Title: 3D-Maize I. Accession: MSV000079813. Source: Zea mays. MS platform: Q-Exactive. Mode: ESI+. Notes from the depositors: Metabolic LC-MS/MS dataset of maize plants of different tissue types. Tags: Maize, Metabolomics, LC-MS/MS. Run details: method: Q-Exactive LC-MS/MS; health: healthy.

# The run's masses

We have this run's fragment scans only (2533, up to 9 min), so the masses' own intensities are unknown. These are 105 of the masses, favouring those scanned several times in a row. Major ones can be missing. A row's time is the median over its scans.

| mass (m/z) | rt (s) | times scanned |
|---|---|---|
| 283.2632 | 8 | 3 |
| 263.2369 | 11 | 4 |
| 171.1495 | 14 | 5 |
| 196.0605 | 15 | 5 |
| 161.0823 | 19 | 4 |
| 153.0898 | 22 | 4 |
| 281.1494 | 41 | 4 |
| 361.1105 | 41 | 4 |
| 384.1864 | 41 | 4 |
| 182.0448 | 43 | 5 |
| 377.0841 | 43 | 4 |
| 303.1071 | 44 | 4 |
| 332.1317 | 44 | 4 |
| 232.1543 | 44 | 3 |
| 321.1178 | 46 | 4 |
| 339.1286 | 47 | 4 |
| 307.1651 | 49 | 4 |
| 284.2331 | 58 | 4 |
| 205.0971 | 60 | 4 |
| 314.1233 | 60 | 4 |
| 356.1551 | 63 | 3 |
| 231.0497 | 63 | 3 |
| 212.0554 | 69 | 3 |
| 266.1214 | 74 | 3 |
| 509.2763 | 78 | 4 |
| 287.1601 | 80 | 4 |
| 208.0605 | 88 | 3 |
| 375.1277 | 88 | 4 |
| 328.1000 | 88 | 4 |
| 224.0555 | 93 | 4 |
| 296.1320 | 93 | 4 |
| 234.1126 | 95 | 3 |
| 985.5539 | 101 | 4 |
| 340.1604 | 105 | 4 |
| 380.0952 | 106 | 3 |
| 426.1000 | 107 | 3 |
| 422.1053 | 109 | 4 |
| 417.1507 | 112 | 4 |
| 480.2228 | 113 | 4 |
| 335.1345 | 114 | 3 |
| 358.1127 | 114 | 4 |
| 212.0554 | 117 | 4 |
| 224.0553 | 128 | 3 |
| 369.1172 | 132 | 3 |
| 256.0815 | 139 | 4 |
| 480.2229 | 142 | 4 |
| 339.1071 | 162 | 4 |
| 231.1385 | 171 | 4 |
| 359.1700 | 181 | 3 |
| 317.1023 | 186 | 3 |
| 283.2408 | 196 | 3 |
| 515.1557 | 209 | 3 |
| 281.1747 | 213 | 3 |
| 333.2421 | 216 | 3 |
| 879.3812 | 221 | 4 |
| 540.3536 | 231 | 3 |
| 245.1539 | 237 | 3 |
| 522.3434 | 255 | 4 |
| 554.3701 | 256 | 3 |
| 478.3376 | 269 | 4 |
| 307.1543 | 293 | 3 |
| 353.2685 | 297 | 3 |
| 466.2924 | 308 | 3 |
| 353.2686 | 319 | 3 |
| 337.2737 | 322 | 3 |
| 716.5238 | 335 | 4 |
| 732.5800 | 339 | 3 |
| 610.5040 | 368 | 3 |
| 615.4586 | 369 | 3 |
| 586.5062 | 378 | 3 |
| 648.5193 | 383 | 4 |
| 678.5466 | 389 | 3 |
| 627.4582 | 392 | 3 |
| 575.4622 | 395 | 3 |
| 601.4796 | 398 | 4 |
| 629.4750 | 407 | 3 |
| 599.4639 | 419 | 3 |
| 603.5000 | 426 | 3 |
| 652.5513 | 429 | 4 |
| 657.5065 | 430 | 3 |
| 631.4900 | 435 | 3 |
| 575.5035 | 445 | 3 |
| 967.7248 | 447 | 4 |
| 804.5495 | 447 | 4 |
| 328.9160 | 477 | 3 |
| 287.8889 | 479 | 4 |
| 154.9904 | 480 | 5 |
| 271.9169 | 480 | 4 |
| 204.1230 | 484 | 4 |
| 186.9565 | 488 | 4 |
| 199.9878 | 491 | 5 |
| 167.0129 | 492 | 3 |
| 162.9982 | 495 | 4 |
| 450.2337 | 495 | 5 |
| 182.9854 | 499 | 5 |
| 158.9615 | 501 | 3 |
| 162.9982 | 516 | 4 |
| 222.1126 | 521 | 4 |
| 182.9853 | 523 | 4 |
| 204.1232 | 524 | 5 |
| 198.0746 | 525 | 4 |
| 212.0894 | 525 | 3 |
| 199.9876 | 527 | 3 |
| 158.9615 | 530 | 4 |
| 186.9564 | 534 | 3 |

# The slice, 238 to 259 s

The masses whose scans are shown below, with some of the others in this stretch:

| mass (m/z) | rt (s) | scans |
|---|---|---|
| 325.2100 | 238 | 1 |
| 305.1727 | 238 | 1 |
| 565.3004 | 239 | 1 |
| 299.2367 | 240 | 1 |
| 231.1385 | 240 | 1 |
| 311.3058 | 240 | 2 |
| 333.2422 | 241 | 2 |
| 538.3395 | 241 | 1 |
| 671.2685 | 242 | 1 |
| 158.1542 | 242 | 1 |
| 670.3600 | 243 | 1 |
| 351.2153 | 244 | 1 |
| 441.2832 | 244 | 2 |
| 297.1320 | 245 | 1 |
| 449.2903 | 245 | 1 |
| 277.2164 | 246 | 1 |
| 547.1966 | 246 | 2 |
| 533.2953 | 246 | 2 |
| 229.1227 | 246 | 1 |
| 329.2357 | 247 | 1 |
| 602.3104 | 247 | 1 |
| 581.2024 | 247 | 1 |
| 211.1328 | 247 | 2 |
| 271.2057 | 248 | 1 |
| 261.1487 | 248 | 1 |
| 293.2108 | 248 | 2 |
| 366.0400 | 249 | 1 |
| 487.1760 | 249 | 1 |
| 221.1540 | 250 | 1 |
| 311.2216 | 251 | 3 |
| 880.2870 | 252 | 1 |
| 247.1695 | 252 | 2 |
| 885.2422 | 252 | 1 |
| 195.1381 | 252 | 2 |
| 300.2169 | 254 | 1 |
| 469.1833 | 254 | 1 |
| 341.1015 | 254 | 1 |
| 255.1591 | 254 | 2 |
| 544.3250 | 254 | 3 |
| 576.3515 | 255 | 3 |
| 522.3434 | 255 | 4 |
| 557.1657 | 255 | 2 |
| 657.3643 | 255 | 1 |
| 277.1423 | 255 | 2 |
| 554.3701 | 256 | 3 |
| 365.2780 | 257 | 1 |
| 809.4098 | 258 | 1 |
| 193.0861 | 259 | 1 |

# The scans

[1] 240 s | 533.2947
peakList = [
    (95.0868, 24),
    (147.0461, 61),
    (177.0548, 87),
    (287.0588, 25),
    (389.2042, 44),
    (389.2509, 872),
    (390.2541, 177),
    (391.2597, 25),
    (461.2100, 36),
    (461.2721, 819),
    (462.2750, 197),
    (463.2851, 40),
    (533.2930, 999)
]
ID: Assigned ions: 461.2721 C21H42NaO9+, 389.2509 C18H38NaO7+, 389.2042 C15H33O11+, 177.0548 C10H9O3+. Ion C24H46NaO11+, likely [M+Na]+ of C24H46O11; structure open.

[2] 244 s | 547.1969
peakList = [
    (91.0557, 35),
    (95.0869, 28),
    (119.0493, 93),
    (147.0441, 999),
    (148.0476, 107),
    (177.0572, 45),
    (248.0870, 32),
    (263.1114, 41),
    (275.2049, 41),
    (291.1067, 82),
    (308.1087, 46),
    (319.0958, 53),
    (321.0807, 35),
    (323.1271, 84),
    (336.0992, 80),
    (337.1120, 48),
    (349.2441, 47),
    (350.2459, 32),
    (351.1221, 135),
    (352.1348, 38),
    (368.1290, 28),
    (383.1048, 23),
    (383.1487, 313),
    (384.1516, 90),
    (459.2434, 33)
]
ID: Peaks explained: 383.1487 C22H23O6+, 351.1221 C21H19O5+, 147.0441 C9H7O2+, 119.0493 C8H7O+. Ion C31H31O9+, likely [M+H]+ of C31H30O9; structure open.

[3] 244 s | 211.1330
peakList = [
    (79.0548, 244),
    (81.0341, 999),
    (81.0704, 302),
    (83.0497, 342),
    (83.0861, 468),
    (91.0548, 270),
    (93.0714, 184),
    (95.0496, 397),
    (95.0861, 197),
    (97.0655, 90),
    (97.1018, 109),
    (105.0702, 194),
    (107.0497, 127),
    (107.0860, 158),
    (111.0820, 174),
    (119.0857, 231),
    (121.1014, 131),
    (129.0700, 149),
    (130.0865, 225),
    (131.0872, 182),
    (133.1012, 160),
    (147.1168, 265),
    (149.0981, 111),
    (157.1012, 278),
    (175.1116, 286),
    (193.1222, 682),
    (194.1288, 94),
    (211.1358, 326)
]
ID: Assigned ions: 193.1222 C12H17O2+, 81.0341 C5H5O+. Ion formula C12H19O3+; adduct and structure open.
Chance of each structure for C12H18O3 [M+H]+: 2-furan-octanoic acid, O=C(O)CCCCCCCc1ccco1 (0.30); not listed (0.70)

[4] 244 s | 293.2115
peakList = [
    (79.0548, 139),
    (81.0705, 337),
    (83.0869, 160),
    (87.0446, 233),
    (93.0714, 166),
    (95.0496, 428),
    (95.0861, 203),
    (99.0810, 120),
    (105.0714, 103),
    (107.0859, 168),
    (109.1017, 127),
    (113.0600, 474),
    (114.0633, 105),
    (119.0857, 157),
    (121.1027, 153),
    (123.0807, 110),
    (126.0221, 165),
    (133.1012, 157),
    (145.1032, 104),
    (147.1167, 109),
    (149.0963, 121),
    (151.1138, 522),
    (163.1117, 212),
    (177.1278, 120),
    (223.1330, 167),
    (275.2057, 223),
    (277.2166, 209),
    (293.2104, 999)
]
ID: Fragments: 163.1117 C11H15O+, 113.0600 C6H9O2+, 95.0861 C7H11+, 95.0496 C6H7O+, 87.0446 C4H7O2+, 81.0705 C6H9+. Ion formula C18H29O3+; adduct and structure open.

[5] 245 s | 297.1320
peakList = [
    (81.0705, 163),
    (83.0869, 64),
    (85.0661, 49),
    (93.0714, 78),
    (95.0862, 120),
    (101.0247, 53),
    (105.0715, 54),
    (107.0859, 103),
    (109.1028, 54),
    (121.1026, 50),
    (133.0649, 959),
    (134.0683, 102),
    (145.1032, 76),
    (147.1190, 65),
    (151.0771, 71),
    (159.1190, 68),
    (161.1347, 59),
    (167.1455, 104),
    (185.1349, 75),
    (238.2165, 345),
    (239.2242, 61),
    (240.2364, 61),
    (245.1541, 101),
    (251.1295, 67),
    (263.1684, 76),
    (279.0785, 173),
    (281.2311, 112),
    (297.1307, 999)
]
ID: Small ions: 107.0859 C8H11+, 95.0862 C7H11+, 81.0705 C6H9+. No formula scored well. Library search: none.

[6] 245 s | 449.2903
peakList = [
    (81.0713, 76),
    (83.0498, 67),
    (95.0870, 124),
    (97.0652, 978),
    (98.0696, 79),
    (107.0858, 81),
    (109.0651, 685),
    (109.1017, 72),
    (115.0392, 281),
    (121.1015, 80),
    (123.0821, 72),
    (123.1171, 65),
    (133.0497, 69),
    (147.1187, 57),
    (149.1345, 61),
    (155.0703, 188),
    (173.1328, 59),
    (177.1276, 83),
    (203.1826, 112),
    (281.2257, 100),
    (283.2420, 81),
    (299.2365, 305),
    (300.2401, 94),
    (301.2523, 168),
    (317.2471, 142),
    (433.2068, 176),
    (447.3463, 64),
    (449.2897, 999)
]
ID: Assigned product ions: 299.2365 C21H31O+, 109.0651 C7H9O+, 97.0652 C6H9O+. Ion C26H41O6+, likely [M+H]+ of C26H40O6; structure open.
Chance of each structure for C26H40O6 [M+H]+: CC(OC1OCC(O)C(O)C1O)C1CCC2C3CCC4=CC(=O)CCC4(C)C3CCC12C (in silico) (0.11); not listed (0.89)

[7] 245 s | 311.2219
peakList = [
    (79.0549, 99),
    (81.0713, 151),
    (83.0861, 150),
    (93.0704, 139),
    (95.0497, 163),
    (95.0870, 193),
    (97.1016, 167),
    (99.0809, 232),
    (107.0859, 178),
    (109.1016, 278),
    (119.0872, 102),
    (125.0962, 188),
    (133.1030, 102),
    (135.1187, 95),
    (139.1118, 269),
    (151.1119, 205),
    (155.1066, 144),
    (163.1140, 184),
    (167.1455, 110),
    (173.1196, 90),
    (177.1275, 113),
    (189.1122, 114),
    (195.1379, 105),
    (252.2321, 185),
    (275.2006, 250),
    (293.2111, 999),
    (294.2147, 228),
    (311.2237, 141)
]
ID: Assigned product ions: 293.2111 C18H29O3+, 109.1016 C8H13+. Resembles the [M+H]+ spectrum of FA 18:2;O (m/z 297.2424); the precursor differs by +O -H2. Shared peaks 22, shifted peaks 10. Formula C18H30O4, [M+H]+. Treat the relationship as a lead only.

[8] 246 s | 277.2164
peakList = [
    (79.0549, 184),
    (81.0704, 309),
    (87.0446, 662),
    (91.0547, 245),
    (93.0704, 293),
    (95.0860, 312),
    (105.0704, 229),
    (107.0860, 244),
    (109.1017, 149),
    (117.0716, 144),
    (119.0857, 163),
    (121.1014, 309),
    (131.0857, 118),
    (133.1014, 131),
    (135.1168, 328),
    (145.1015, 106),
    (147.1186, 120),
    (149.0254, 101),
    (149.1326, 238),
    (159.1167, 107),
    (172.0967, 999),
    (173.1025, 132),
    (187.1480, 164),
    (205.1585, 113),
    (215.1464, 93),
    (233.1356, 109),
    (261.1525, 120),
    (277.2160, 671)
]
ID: Ion formula C18H29O2+; adduct and structure open.

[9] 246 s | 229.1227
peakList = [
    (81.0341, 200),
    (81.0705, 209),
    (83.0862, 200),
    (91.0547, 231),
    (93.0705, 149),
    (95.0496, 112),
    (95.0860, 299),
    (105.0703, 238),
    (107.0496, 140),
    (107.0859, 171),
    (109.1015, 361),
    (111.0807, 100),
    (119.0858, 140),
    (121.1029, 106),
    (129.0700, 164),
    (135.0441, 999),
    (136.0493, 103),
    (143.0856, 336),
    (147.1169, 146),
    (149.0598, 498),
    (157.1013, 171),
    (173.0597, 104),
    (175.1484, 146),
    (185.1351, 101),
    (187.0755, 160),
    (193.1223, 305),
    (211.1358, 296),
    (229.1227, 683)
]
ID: Fragments: 149.0598 C9H9O2+, 143.0856 C11H11+, 135.0441 C8H7O2+, 109.1015 C8H13+. Ion formula C15H17O2+; adduct and structure open.

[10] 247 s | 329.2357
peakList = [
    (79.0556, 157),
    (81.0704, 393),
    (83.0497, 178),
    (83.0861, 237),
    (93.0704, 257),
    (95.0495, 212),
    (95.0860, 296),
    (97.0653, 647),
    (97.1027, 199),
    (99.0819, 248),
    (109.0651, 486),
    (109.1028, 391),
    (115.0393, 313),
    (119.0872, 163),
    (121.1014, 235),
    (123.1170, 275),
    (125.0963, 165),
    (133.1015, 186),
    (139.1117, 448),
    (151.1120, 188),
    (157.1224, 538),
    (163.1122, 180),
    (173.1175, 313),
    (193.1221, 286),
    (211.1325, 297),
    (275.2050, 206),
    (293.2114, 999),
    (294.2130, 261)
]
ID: Losses from the precursor: 3 H2O to 275.2050. Small ions: 115.0393 C5H7O3+, 109.0651 C7H9O+, 97.0653 C6H9O+, 95.0860 C7H11+, 81.0704 C6H9+. No formula scored well. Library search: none.

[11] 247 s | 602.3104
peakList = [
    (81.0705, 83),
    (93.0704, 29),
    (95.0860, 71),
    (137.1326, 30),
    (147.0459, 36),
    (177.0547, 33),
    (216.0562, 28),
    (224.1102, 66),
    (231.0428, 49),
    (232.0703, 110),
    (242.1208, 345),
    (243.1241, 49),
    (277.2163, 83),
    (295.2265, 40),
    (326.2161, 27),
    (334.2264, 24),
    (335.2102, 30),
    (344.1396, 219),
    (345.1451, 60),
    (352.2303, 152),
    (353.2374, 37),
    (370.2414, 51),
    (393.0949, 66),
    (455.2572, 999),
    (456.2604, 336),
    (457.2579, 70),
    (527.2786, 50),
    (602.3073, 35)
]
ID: Ion formula probably C28H48N3O9S+. Likely class: Carboxylic acids and derivatives. Another ion of the same compound would help confirm this.

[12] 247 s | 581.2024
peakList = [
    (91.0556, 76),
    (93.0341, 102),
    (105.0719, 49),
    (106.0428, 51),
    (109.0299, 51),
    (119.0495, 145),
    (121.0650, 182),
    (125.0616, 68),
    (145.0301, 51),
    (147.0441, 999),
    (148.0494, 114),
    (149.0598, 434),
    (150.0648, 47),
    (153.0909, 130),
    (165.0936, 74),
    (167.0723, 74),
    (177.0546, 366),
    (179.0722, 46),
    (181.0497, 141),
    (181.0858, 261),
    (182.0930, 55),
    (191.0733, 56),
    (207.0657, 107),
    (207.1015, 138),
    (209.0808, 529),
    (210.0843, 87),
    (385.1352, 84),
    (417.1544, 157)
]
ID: Assigned product ions: 209.0808 C11H13O4+, 149.0598 C9H9O2+, 147.0441 C9H7O2+. Ion formula probably C31H33O11+.

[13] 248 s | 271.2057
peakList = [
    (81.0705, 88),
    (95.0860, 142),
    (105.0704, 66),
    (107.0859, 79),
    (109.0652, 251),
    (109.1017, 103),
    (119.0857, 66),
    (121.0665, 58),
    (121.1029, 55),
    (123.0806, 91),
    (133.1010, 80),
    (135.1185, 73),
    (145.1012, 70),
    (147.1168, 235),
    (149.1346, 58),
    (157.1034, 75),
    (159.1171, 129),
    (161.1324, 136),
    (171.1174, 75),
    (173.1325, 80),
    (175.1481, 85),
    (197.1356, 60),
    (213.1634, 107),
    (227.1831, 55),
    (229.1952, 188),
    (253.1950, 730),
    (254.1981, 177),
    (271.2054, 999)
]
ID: Ion formula C19H27O+; adduct and structure open. Likely class: Steroids and steroid derivatives.

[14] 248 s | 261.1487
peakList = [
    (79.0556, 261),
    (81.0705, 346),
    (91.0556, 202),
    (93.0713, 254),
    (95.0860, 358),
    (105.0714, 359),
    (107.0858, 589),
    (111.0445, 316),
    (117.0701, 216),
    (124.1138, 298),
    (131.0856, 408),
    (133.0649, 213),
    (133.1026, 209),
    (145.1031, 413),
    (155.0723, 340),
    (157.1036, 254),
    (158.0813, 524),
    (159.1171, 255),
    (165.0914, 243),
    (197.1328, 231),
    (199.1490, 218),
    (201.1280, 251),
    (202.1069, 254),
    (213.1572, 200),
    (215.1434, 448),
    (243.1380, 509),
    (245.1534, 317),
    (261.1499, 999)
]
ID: Losses from the precursor: H2O to 243.1380, CH2O2 to 215.1434, C2H4O2 to 201.1280, CH2O2 + H2O to 197.1328. Fragment formulas: 243.1380 C16H19O2+, 107.0858 C8H11+. Ion formula C16H21O3+; adduct and structure open.

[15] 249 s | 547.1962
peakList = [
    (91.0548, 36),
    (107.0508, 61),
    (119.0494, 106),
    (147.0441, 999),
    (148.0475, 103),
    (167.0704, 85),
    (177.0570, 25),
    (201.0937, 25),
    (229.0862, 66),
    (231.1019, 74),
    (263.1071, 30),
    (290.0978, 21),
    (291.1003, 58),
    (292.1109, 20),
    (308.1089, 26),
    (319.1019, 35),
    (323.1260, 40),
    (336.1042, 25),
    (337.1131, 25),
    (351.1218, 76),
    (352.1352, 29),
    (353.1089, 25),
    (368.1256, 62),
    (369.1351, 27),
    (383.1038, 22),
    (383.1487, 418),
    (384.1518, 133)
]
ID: Ion C31H31O9+, likely [M+H]+ of C31H30O9; structure open.

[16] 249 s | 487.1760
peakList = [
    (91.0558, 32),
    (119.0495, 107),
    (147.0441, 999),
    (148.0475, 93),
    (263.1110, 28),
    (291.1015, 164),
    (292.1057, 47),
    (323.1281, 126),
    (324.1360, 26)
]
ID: Assigned product ions: 323.1281 C20H19O4+, 291.1015 C19H15O3+, 147.0441 C9H7O2+, 119.0495 C8H7O+. Ion C29H27O7+, likely [M+H]+ of C29H26O7; structure open.

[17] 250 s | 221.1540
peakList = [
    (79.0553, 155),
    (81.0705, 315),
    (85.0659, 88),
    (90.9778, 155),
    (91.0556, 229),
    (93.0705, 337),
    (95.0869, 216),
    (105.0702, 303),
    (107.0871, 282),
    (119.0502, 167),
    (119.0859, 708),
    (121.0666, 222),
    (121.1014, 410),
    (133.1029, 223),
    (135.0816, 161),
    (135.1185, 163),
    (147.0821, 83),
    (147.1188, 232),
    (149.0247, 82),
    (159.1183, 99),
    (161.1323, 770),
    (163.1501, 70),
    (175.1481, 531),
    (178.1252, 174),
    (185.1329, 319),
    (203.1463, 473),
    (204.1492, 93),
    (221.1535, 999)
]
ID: Assigned ions: 185.1329 C14H17+, 175.1481 C13H19+, 161.1323 C12H17+, 121.1014 C9H13+, 119.0859 C9H11+, 93.0705 C7H9+. Ion formula C14H21O2+; adduct and structure open.

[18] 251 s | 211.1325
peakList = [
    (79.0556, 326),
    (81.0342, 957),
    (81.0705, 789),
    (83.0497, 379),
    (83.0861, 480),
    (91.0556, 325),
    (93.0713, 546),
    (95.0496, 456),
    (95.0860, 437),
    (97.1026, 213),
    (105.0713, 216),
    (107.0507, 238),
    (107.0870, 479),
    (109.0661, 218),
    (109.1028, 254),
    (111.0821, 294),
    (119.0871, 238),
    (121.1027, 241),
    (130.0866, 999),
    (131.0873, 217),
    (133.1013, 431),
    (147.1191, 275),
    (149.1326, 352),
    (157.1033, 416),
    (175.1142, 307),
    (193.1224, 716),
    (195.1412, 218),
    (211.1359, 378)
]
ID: Losses from the precursor: H2O to 193.1224. Fragments: 81.0705 C6H9+, 81.0342 C5H5O+. Ion C12H19O3+, likely [M+H]+ of C12H18O3; structure open.

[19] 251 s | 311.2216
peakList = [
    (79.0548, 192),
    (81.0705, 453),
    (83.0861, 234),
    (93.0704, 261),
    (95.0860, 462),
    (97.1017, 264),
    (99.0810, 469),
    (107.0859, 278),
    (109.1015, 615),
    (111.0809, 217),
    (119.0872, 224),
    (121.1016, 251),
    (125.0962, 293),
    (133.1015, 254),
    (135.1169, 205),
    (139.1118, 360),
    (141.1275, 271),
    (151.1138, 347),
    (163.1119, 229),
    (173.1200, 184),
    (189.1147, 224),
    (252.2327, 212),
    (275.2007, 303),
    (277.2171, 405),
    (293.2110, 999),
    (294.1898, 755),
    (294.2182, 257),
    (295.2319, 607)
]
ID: Fragment formulas: 293.2110 C18H29O3+, 109.1015 C8H13+. Ion formula C18H31O4+; adduct and structure open.

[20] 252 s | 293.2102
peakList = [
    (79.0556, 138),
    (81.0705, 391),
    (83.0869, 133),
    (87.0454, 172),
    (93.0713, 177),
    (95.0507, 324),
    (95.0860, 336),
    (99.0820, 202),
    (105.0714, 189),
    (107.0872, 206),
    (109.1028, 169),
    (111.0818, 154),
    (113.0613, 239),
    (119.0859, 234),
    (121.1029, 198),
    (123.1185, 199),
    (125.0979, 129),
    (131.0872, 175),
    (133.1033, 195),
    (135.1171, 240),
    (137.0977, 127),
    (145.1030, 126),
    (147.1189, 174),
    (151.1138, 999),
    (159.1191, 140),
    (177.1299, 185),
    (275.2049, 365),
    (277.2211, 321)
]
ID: Small ions: 135.1171 C10H15+, 119.0859 C9H11+, 95.0860 C7H11+, 81.0705 C6H9+. No formula scored well. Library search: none.

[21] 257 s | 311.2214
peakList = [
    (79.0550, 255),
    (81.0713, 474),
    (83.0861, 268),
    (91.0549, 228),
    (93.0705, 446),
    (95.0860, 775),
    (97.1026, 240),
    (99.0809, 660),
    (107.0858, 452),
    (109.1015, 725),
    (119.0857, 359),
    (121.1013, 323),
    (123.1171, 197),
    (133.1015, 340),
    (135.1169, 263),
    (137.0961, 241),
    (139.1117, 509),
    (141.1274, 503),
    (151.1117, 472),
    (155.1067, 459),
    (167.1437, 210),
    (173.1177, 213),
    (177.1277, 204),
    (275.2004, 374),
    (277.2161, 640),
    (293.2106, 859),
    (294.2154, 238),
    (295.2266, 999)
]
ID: Losses from the precursor: H2O to 293.2106, 2 H2O to 275.2004. Assigned product ions: 293.2106 C18H29O3+, 109.1015 C8H13+, 99.0809 C6H11O+, 95.0860 C7H11+. Ion formula C18H31O4+; adduct and structure open.

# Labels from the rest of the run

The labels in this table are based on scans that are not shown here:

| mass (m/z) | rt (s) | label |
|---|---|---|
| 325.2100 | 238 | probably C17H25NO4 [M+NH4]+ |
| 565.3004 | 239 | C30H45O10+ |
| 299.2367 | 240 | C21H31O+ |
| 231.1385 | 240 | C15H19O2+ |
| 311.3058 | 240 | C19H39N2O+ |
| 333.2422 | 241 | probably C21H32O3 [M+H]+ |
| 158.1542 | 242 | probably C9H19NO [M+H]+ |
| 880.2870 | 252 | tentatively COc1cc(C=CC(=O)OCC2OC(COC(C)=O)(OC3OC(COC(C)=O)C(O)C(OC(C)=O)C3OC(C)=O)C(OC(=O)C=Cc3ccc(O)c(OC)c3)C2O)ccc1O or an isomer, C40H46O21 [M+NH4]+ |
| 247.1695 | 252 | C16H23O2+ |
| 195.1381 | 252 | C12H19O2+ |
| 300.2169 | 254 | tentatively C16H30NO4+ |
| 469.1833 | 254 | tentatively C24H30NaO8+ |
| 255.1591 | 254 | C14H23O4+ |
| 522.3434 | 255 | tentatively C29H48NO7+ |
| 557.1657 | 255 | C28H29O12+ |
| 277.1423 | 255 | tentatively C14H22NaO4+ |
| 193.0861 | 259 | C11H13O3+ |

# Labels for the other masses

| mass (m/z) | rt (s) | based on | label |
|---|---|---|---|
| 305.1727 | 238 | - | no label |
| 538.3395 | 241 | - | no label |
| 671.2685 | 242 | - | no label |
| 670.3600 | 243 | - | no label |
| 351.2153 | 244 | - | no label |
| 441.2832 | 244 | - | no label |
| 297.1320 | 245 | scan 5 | no label |
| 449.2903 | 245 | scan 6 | probably C26H40O6 [M+H]+ |
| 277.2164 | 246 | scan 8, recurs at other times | C18H29O2+ (perhaps background, or a peak's tail) |
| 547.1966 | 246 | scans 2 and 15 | probably C31H30O9 [M+H]+ |
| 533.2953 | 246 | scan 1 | probably C24H46O11 [M+Na]+ |
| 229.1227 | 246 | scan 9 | C15H17O2+ |
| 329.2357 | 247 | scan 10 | no label |
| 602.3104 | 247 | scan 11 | tentatively C28H48N3O9S+ |
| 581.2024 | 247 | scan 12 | tentatively C31H33O11+ |
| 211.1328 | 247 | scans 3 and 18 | probably C12H18O3 [M+H]+ |
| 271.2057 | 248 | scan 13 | C19H27O+ |
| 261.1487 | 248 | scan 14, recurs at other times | probably C16H21O3+ (perhaps background, or a peak's tail) |
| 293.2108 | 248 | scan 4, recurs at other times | C18H29O3+ (perhaps background, or a peak's tail) |
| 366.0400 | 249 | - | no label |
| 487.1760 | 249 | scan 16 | probably C29H26O7 [M+H]+ |
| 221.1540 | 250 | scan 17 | C14H21O2+ |
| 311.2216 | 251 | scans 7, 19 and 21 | probably C18H30O4 [M+H]+ |
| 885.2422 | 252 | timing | probably [M+Na]+ of the molecule that gives 880.2870 (C40H46O21) |
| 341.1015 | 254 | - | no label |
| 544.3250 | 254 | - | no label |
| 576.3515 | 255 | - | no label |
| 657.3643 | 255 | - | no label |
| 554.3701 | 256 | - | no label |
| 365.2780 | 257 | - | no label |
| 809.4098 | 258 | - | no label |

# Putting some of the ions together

- At 252 s, 2 masses probably come from one molecule, tentatively COc1cc(C=CC(=O)OCC2OC(COC(C)=O)(OC3OC(COC(C)=O)C(O)C(OC(C)=O)C3OC(C)=O)C(OC(=O)C=Cc3ccc(O)c(OC)c3)C2O)ccc1O or an isomer (C40H46O21): 880.2870 [M+NH4]+ and 885.2422 [M+Na]+.